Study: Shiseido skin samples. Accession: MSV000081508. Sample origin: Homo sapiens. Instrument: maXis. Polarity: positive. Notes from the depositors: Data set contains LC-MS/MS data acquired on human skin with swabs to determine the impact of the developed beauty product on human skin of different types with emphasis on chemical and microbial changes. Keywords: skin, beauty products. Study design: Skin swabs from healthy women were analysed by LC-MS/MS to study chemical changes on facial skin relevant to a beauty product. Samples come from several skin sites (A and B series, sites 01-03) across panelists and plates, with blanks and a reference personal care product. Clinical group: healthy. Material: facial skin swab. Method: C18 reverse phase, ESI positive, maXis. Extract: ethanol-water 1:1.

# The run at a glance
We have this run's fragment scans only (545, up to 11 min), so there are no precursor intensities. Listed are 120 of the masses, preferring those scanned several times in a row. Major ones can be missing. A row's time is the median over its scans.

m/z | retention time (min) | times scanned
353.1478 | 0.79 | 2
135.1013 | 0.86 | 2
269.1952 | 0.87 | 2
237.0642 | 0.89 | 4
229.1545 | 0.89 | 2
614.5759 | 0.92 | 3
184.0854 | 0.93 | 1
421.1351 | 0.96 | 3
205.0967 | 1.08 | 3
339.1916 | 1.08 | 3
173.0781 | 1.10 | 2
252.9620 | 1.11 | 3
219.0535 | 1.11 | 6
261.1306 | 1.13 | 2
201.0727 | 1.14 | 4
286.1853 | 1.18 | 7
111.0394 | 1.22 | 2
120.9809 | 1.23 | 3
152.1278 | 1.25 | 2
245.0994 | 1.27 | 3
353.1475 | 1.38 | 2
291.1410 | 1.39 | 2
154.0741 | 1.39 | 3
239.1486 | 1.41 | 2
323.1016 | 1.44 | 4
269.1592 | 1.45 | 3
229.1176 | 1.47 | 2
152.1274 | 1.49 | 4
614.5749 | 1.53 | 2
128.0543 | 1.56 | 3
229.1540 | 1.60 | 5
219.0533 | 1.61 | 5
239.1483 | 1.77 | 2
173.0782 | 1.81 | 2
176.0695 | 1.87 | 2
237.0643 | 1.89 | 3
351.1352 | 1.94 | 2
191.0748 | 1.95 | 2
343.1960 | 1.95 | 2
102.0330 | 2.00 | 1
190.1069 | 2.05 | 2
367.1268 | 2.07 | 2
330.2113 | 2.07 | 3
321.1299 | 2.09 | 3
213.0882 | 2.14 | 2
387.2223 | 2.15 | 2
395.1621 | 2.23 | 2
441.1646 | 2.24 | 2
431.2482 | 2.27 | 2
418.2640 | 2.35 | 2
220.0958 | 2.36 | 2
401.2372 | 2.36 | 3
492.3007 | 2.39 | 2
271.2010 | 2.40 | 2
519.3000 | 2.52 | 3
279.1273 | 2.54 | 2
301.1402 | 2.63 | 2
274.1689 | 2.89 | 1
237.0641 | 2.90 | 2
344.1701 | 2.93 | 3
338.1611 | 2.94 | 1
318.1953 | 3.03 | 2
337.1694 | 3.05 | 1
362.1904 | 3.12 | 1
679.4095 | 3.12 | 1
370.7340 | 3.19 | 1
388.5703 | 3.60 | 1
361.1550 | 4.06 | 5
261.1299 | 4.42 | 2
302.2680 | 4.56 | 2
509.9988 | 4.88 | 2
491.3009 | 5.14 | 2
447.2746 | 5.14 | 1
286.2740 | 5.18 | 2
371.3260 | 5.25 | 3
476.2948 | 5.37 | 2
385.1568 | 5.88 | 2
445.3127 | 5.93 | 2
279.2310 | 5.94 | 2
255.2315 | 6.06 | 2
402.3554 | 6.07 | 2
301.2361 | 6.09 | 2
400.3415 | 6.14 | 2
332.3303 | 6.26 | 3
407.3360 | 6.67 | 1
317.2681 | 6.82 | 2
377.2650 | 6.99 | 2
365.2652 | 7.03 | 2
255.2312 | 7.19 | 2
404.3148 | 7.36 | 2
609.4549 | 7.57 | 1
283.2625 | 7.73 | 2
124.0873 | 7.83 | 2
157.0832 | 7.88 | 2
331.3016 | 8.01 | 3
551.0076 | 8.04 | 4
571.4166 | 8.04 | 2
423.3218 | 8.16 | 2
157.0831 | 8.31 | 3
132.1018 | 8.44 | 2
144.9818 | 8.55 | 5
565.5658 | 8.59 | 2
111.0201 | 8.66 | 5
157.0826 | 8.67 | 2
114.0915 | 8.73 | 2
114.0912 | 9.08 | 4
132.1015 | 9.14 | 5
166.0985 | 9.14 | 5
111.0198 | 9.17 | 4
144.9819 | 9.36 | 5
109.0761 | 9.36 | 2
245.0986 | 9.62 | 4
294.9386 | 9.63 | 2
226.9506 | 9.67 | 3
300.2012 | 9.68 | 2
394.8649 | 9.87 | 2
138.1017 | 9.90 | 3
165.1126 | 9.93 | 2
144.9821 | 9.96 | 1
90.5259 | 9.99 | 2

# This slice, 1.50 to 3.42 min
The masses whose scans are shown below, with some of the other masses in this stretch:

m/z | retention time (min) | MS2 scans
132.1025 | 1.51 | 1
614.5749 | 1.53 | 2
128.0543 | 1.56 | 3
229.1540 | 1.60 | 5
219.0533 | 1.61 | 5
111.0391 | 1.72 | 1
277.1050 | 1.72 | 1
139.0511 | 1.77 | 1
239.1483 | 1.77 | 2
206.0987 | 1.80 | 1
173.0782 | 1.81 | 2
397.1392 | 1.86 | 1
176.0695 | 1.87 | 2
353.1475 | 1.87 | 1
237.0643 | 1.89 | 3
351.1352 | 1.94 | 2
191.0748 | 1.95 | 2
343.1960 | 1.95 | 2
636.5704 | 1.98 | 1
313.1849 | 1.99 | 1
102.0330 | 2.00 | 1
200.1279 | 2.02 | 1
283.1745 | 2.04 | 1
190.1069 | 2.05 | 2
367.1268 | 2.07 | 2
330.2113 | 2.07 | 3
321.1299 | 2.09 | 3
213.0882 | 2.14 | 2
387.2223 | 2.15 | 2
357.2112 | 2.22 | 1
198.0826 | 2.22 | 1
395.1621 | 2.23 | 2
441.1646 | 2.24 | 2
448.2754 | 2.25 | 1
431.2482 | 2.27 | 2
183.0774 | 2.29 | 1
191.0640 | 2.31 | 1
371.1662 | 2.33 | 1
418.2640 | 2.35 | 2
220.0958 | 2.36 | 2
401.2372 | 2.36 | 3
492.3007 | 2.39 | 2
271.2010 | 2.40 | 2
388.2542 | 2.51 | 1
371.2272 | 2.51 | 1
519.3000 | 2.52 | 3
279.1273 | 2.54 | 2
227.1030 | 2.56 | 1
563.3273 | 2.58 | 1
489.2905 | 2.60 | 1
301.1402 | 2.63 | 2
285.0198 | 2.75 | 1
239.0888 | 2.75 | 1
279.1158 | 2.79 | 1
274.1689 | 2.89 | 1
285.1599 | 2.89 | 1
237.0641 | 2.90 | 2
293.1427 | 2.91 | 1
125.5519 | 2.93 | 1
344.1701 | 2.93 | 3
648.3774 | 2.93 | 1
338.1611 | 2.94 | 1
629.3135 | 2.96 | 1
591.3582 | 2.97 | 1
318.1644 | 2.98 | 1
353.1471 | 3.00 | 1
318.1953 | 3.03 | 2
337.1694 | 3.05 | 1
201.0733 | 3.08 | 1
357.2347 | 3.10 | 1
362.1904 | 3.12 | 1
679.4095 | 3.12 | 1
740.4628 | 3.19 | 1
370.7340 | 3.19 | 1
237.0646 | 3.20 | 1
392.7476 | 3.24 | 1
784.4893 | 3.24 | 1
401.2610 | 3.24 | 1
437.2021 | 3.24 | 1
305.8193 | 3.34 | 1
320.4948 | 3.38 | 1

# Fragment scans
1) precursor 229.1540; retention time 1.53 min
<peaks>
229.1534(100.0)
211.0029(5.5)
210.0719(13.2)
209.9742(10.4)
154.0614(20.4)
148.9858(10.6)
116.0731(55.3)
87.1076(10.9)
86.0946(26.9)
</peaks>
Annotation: Ion formula C11H21N2O3+; adduct and structure open. A better scan would help confirm this.

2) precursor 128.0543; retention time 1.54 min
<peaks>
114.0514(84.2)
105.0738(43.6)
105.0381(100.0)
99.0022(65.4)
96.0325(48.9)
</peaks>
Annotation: Tentative composition C6H10NS+. A better scan would help confirm this. Much of the strong signal is not assigned to this ion.

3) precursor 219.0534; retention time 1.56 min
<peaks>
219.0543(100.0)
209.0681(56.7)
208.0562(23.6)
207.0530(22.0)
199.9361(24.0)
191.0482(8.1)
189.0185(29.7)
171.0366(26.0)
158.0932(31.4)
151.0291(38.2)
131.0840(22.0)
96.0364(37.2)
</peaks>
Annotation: Probably not a sample metabolite as such: calcium adduct ion, CaC7H15O5+. A better scan would help confirm this. Estimated probability 0.88.

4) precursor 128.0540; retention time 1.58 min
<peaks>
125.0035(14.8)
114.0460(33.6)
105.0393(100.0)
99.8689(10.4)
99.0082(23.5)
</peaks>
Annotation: Tentative composition C6H10NS+. A better scan would help confirm this. Much of the strong signal is not assigned to this ion.

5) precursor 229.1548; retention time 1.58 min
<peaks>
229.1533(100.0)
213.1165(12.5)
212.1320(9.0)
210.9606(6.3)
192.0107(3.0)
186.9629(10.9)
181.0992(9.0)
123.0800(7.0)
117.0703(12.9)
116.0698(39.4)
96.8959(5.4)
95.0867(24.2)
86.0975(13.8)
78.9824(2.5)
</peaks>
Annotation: Likely formula C11H20N2O3 ([M+H]+, ion C11H21N2O3+). Estimated probability 0.84. Class: Carboxylic acids and derivatives.
Peaks:
  229.1533: C11H21N2O3+ precursor
  181.0992: C9H13N2O2+
  123.0800: C8H11O+
  116.0698: C5H10NO2+
  95.0867: C7H11+
  86.0975: C5H12N+
Structure candidates for C11H20N2O3 [M+H]+, most likely first:
  H-Ile-Pro-OH, CCC(C)C(N)C(=O)N1CCCC1C(=O)O (13%)
  something else (87%)

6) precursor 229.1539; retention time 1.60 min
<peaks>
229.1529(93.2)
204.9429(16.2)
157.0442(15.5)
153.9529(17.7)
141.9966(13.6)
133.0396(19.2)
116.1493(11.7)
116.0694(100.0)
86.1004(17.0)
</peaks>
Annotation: Ion formula C11H21N2O3+; adduct and structure open. A better scan would help confirm this.

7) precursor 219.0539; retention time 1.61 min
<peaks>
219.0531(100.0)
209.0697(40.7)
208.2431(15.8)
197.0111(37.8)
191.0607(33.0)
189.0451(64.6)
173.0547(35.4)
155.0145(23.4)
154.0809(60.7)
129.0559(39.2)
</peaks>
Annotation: Probably not a sample metabolite as such: calcium adduct ion, CaC7H15O5+. A better scan would help confirm this. Estimated probability 0.90.

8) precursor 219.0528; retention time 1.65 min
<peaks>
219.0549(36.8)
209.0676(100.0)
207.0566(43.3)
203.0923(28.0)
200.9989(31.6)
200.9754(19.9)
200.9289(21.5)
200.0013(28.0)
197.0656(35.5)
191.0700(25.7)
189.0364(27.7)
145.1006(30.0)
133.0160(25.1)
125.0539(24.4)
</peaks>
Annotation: Probably not a sample metabolite as such: calcium adduct ion, CaC7H15O5+. A better scan would help confirm this. Estimated probability 0.90.

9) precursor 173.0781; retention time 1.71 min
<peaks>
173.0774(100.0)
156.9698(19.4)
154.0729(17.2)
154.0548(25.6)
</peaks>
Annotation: Tentative composition C6H14NaO4+. This ion alone may not settle the call.

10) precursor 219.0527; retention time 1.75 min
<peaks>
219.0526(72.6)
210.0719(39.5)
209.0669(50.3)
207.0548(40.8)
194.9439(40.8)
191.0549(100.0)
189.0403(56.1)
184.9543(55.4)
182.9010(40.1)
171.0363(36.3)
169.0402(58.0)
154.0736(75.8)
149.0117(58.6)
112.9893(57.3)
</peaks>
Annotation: Probably not a sample metabolite as such: calcium adduct ion, CaC7H15O5+. A better scan would help confirm this. Estimated probability 0.90.

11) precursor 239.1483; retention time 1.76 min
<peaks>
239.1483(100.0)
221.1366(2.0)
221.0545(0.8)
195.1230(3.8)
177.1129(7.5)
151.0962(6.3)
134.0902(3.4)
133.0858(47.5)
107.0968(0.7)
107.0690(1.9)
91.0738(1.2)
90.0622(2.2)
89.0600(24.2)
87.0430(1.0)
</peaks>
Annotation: Likely pentaethylene glycol, OCCOCCOCCOCCOCCO (C10H22O6, [M+H]+). Estimated probability 0.88. Class: Organooxygen compounds.
Peaks:
  239.1483: C10H23O6+ precursor
  221.1366: C10H21O5+
  195.1230: C8H19O5+
  177.1129: C8H17O4+ (*CCOCCOCCOCCO)
  151.0962: C6H15O4+ (*OCCOCCOCCO)
  133.0858: C6H13O3+ (*CCOCCOCCO)
  89.0600: C4H9O2+ (*CCOCCO)
Structure candidates for C10H22O6 [M+H]+, most likely first:
  pentaethylene glycol, OCCOCCOCCOCCOCCO (88%)
  something else (12%)

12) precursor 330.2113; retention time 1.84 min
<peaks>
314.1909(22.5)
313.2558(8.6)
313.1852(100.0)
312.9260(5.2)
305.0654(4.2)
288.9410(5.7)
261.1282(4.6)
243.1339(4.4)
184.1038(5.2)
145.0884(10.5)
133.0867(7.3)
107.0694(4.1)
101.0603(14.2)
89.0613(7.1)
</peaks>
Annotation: Tentative composition C13H32NO8+. This ion alone may not settle the call. Estimated probability 0.87.
Peaks:
  313.1852: C13H29O8+
  133.0867: C6H13O3+
  107.0694: C4H11O3+
  101.0603: C5H9O2+
  89.0613: C4H9O2+

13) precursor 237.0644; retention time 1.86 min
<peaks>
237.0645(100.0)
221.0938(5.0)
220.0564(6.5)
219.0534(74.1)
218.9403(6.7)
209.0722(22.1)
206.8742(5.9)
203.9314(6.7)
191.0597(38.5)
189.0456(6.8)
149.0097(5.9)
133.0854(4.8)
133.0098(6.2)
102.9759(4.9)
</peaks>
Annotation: Reads as metal adduct ion. Estimated probability 0.63.

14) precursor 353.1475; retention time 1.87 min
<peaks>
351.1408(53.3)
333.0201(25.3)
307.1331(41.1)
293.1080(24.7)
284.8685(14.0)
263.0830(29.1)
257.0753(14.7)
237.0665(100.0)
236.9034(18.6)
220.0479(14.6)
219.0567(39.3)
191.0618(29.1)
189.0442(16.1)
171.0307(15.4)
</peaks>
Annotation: Tentative composition C20H21N2O4+. A better scan would help confirm this. Estimated probability 0.66.
Peaks:
  263.0830: C16H11N2O2+
  237.0665: C14H9N2O2+
  191.0618: C13H7N2+

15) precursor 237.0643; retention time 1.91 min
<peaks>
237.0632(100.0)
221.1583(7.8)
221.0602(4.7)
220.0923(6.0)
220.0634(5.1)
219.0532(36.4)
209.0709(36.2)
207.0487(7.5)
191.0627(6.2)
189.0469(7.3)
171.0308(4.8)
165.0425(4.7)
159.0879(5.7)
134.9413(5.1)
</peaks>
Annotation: Reads as metal adduct ion. Estimated probability 0.87.

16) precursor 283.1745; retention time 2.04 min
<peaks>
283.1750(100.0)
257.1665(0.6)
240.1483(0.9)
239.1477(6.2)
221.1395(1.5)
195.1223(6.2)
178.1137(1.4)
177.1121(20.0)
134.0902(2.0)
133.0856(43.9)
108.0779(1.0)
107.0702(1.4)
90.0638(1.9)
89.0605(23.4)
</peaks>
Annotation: [M+H]+, C12H26O7, OCCOCCOCCOCCOCCOCCO, Hexaethylene glycol [level 2].
Peaks:
  283.1750: C12H27O7+ precursor
  239.1477: C10H23O6+
  195.1223: C8H19O5+ (*OCCOCCOCCOCCO)
  177.1121: C8H17O4+ (*CCOCCOCCOCCO)
  133.0856: C6H13O3+ (*CCOCCOCCO)
  89.0605: C4H9O2+ (*CCOCCO)

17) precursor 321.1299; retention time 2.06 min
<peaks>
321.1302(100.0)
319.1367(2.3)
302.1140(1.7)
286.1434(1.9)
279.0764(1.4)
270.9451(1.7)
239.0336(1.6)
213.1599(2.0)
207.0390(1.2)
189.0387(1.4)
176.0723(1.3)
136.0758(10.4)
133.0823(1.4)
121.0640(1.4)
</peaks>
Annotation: Appears at about the same time as scan 16, and the two masses fit one molecule, C12H26O7, as [M+H]+ there and [M+K]+ here. Without that clue: Ranked ion formulas (unconfirmed): C12H21N2O8+ 0.11. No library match.

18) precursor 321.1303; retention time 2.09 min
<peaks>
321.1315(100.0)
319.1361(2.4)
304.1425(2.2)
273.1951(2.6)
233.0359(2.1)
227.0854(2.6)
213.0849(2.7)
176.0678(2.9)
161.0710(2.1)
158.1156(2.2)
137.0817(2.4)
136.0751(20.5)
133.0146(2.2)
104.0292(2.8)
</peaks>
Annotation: Appears at about the same time as scan 16, and together they fit one molecule, C12H26O7, as [M+H]+ there and [M+K]+ here. Going by this scan only: Ranked ion formulas (unconfirmed): C12H21N2O8+ 0.13. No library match.

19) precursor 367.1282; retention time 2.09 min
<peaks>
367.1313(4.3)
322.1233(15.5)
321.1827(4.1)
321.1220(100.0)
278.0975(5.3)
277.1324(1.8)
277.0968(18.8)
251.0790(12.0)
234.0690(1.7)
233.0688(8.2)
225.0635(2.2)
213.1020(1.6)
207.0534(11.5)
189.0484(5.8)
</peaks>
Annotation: Mass differences fit CH2O2 to 321.1220. Ranked ion formulas (unconfirmed): C12H23N4O7S+ 0.15. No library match.

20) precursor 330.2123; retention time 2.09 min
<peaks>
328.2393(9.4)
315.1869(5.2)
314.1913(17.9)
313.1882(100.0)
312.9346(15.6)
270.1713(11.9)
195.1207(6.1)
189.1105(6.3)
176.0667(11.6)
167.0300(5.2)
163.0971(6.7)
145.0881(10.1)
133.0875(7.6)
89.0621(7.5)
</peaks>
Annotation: Mass differences fit NH3 to 313.1882. No formula scored well. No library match.

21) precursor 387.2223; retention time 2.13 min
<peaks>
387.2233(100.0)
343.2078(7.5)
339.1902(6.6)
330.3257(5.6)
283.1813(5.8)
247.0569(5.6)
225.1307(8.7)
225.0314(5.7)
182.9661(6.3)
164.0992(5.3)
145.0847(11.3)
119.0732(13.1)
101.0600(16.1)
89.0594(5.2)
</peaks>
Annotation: Small ions: 89.0594 C4H9O2+. Often a marker: 89.0594 (polyethylene glycol unit); isomers are possible. No formula scored well. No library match.

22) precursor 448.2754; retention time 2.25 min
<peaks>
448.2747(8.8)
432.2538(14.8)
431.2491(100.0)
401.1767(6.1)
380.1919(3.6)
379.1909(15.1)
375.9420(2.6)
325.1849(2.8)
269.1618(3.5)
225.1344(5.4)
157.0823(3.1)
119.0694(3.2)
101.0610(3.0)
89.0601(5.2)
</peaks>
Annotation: Mass differences fit NH3 to 431.2491. Small ions: 89.0601 C4H9O2+. No formula scored well. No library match.

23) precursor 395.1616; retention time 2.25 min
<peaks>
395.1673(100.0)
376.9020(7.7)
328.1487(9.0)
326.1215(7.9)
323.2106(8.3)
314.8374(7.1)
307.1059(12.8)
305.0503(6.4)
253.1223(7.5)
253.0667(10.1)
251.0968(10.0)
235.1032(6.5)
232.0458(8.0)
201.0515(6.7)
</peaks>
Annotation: No formula scored well. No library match.

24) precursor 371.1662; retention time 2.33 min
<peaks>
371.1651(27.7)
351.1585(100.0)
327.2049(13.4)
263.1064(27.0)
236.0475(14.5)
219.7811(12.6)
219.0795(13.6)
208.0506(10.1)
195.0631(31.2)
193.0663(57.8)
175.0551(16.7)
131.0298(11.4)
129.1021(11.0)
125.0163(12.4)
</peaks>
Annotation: Mass differences fit HF to 351.1585. No formula scored well. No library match.

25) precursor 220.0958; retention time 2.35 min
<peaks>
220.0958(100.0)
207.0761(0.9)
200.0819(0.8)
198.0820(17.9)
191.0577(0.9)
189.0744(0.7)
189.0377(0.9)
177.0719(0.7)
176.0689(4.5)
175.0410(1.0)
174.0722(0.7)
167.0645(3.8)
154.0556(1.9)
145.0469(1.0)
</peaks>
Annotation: Tentative composition C12H14NO3+. A better scan would help confirm this.

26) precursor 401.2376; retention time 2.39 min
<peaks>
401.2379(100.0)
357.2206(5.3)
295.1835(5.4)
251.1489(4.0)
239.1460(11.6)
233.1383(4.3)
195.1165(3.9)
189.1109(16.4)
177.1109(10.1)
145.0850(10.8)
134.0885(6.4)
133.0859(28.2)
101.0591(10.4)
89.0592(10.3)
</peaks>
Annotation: Small ions: 89.0592 C4H9O2+. Often a marker: 89.0592 (polyethylene glycol unit); isomers are possible. No formula scored well. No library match.

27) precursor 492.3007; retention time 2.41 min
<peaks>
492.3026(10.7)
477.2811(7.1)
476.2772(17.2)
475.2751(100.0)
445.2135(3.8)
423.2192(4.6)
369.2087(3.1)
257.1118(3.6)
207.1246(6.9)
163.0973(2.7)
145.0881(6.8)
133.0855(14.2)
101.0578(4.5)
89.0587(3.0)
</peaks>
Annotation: Tentative composition C20H46NO12+. Estimated probability 0.68.
Peaks:
  492.3026: C20H46NO12+ precursor
  475.2751: C20H43O12+
  207.1246: C9H19O5+
  133.0855: C6H13O3+
Structure candidates for C20H42O12 [M+NH4]+, most likely first:
  OCC(O)COCCOCCOCCOCCOCCOCCOCCOCC(O)CO (in silico) (5%)
  OCCOCCOCCOCC(O)COCCOCC(O)COCCOCCOCCO (in silico) (3%)
  OCCOCC(COCCOCCOCCOCC(COCCO)OCCO)OCCO (in silico) (3%)
  something else (89%)

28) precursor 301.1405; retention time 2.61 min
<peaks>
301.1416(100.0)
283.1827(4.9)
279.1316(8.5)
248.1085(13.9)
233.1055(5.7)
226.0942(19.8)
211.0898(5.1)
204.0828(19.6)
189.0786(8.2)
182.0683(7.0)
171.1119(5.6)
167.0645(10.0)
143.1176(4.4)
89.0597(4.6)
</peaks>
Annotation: Small ions: 89.0597 C4H9O2+. Often a marker: 89.0597 (polyethylene glycol unit); isomers are possible. No formula scored well. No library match.

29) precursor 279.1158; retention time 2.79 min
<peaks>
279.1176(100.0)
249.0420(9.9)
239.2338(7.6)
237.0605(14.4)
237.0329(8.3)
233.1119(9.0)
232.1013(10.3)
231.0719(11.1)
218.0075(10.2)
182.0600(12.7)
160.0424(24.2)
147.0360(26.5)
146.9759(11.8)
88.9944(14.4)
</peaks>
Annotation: Mass differences fit CH2O2 to 233.1119. Ranked ion formulas (unconfirmed): C14H19N2O2S+ 0.27. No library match.

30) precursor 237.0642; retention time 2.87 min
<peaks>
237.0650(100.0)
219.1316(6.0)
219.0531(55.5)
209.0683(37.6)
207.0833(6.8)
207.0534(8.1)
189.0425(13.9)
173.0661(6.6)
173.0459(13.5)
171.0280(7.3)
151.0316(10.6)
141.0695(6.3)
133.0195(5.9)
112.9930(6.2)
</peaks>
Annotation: Ion formula C14H9N2O2+; adduct and structure open. A better scan would help confirm this.

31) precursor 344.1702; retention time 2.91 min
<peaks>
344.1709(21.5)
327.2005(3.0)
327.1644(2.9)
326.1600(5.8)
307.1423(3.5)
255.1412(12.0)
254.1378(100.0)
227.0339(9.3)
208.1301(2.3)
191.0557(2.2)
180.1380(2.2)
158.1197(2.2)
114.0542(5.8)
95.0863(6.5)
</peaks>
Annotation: Ranked ion formulas (unconfirmed): C16H26NO7+ 0.87. Assuming C16H26NO7+: assigned ions: 326.1600 C16H24NO6+, 254.1378 C13H20NO4+, 114.0542 C5H8NO2+, 95.0863 C7H11+. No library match.

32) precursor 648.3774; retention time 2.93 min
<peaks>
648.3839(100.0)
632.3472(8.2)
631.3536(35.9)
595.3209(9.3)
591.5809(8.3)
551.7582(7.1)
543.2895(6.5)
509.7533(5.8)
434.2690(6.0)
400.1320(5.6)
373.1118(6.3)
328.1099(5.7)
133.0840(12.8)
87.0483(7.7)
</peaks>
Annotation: Ion formula C28H58NO15+; adduct and structure open. A better scan would help confirm this.

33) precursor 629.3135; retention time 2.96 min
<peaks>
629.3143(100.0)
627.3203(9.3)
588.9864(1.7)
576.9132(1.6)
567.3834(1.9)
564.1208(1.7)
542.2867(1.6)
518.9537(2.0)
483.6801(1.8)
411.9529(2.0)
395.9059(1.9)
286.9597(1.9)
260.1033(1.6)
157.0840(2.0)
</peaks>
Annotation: Ion formula C26H54KO14+; adduct and structure open. This ion alone may not settle the call.

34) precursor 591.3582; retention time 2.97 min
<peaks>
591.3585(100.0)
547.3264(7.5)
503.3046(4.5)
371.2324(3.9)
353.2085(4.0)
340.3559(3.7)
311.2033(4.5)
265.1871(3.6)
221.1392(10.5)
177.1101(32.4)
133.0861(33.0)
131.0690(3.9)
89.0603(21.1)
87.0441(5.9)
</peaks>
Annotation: Likely HO-PEG13-OH, OCCOCCOCCOCCOCCOCCOCCOCCOCCOCCOCCOCCOCCO (C26H54O14, [M+H]+). Estimated probability 0.87. Class: Organooxygen compounds.
Peaks:
  591.3585: C26H55O14+ precursor
  547.3264: C24H51O13+
  503.3046: C22H47O12+ (*OCCOCCOCCOCCOCCOCCOCCOCCOCCOCCOCCO)
  371.2324: C16H35O9+ (*OCCOCCOCCOCCOCCOCCOCCOCCO)
  221.1392: C10H21O5+ (*CCOCCOCCOCCOCCO)
  133.0861: C6H13O3+ (*CCOCCOCCO)
  131.0690: C6H11O3+
  89.0603: C4H9O2+ (*CCOCCO)
  87.0441: C4H7O2+
Structure candidates for C26H54O14 [M+H]+, most likely first:
  HO-PEG13-OH, OCCOCCOCCOCCOCCOCCOCCOCCOCCOCCOCCOCCOCCO (87%)
  something else (13%)

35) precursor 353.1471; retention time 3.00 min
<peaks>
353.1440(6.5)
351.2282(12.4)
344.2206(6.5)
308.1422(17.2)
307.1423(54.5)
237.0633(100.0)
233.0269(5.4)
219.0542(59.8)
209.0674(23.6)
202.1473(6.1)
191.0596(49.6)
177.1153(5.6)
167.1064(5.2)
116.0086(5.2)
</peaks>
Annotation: Tentative composition C20H21N2O4+. Estimated probability 0.71.
Peaks:
  307.1423: C19H19N2O2+
  237.0633: C14H9N2O2+
  191.0596: C13H7N2+
  167.1064: C10H15O2+

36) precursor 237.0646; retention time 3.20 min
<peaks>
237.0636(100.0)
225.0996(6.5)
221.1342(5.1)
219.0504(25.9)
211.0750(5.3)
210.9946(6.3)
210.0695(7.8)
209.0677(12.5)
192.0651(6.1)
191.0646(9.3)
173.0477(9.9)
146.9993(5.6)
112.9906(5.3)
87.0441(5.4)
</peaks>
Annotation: Tentative composition C14H9N2O2+. A better scan would help confirm this.

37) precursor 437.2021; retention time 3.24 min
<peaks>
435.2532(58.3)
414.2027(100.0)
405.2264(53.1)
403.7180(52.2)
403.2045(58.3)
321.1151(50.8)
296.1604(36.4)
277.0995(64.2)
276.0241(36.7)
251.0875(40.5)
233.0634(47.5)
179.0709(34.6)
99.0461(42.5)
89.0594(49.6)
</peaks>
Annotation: Small ions: 99.0461 C5H7O2+, 89.0594 C4H9O2+. Often a marker: 89.0594 (polyethylene glycol unit); isomers are possible. No formula scored well. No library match.

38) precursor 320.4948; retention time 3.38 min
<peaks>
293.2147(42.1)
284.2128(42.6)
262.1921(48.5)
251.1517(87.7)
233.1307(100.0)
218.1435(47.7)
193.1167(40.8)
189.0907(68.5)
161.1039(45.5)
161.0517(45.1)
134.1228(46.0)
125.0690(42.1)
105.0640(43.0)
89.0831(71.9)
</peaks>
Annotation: Small ions: 105.0640 C3H9N2O2+. No formula scored well. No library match.

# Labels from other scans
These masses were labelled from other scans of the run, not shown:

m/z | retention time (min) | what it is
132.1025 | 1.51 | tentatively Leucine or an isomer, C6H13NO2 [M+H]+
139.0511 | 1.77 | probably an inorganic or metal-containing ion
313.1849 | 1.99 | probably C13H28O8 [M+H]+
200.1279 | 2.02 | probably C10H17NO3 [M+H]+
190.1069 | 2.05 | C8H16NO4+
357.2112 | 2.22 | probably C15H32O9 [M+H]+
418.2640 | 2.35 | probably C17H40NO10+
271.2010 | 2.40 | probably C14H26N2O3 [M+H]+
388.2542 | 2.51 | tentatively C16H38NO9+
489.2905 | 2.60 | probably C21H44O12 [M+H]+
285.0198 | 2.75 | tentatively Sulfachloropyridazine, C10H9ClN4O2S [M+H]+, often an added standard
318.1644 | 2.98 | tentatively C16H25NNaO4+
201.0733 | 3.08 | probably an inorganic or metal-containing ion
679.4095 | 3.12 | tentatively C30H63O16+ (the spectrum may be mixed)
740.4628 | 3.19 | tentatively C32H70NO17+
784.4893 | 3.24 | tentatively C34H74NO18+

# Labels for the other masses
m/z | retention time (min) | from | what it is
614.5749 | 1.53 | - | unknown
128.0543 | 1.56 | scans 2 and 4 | tentatively C6H10NS+ (the spectrum may be mixed)
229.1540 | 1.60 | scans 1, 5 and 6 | probably C11H20N2O3 [M+H]+
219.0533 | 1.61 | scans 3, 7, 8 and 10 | probably a calcium adduct ion
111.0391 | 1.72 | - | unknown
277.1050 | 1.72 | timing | probably [M+K]+ of the molecule that gives 239.1483 (likely pentaethylene glycol), usually a lab contaminant
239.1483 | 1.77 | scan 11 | likely pentaethylene glycol, C10H22O6 [M+H]+, usually a lab contaminant
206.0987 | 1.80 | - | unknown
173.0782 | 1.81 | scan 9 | tentatively C6H14NaO4+
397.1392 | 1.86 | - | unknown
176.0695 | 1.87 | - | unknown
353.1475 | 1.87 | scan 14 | tentatively C20H21N2O4+
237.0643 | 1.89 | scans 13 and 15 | probably a metal adduct ion
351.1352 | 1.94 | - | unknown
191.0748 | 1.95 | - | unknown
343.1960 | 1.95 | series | likely an ethoxylated polymer, one of a series with steps of C2H4O
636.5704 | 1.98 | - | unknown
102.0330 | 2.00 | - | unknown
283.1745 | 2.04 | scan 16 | putatively Hexaethylene glycol, C12H26O7 [M+H]+, usually a lab contaminant
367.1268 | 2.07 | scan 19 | unknown
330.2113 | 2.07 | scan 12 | tentatively C13H32NO8+
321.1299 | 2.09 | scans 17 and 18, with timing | probably [M+K]+ of the molecule that gives 283.1745 (putatively Hexaethylene glycol), usually a lab contaminant
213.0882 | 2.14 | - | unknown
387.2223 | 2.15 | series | likely an ethoxylated polymer, one of a series with steps of C2H4O
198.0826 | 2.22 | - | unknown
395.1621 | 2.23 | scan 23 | unknown
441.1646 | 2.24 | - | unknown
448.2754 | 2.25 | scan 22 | unknown
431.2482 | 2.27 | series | likely an ethoxylated polymer, one of a series with steps of C2H4O
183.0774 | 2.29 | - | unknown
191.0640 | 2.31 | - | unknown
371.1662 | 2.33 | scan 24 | unknown
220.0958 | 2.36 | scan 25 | tentatively C12H14NO3+
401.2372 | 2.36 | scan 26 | unknown
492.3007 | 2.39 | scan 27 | tentatively C20H46NO12+
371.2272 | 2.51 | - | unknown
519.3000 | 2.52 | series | likely an ethoxylated polymer, one of a series with steps of C2H4O
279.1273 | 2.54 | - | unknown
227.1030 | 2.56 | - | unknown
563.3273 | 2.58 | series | likely an ethoxylated polymer, one of a series with steps of C2H4O
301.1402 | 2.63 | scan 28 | unknown
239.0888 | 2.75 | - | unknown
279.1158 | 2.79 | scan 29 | unknown
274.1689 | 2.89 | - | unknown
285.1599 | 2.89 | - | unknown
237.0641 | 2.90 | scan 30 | probably C14H9N2O2+
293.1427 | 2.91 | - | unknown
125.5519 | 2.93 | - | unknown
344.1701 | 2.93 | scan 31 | unknown
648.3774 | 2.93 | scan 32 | probably C28H58NO15+
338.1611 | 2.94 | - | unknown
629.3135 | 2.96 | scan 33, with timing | probably [M+K]+ of the molecule that gives 591.3582 (likely HO-PEG13-OH), usually a lab contaminant
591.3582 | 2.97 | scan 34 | likely HO-PEG13-OH, C26H54O14 [M+H]+, usually a lab contaminant
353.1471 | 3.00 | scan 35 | tentatively C20H21N2O4+
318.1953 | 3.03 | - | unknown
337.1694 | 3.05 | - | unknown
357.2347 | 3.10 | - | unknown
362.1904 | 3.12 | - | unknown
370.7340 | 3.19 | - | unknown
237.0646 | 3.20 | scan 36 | tentatively C14H9N2O2+
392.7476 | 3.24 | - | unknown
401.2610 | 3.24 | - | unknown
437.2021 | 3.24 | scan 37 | unknown
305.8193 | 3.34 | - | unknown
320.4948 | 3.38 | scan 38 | unknown

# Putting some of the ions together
- At 1.77 min, 2 masses probably come from one molecule, likely pentaethylene glycol (C10H22O6), usually a lab contaminant: 239.1483 [M+H]+ and 277.1050 [M+K]+.
- At 2.04 min, 2 masses probably come from one molecule, putatively Hexaethylene glycol (C12H26O7), usually a lab contaminant: 283.1745 [M+H]+ and 321.1299 [M+K]+.
- At 2.97 min, 2 masses probably come from one molecule, likely HO-PEG13-OH (C26H54O14), usually a lab contaminant: 591.3582 [M+H]+ and 629.3135 [M+K]+.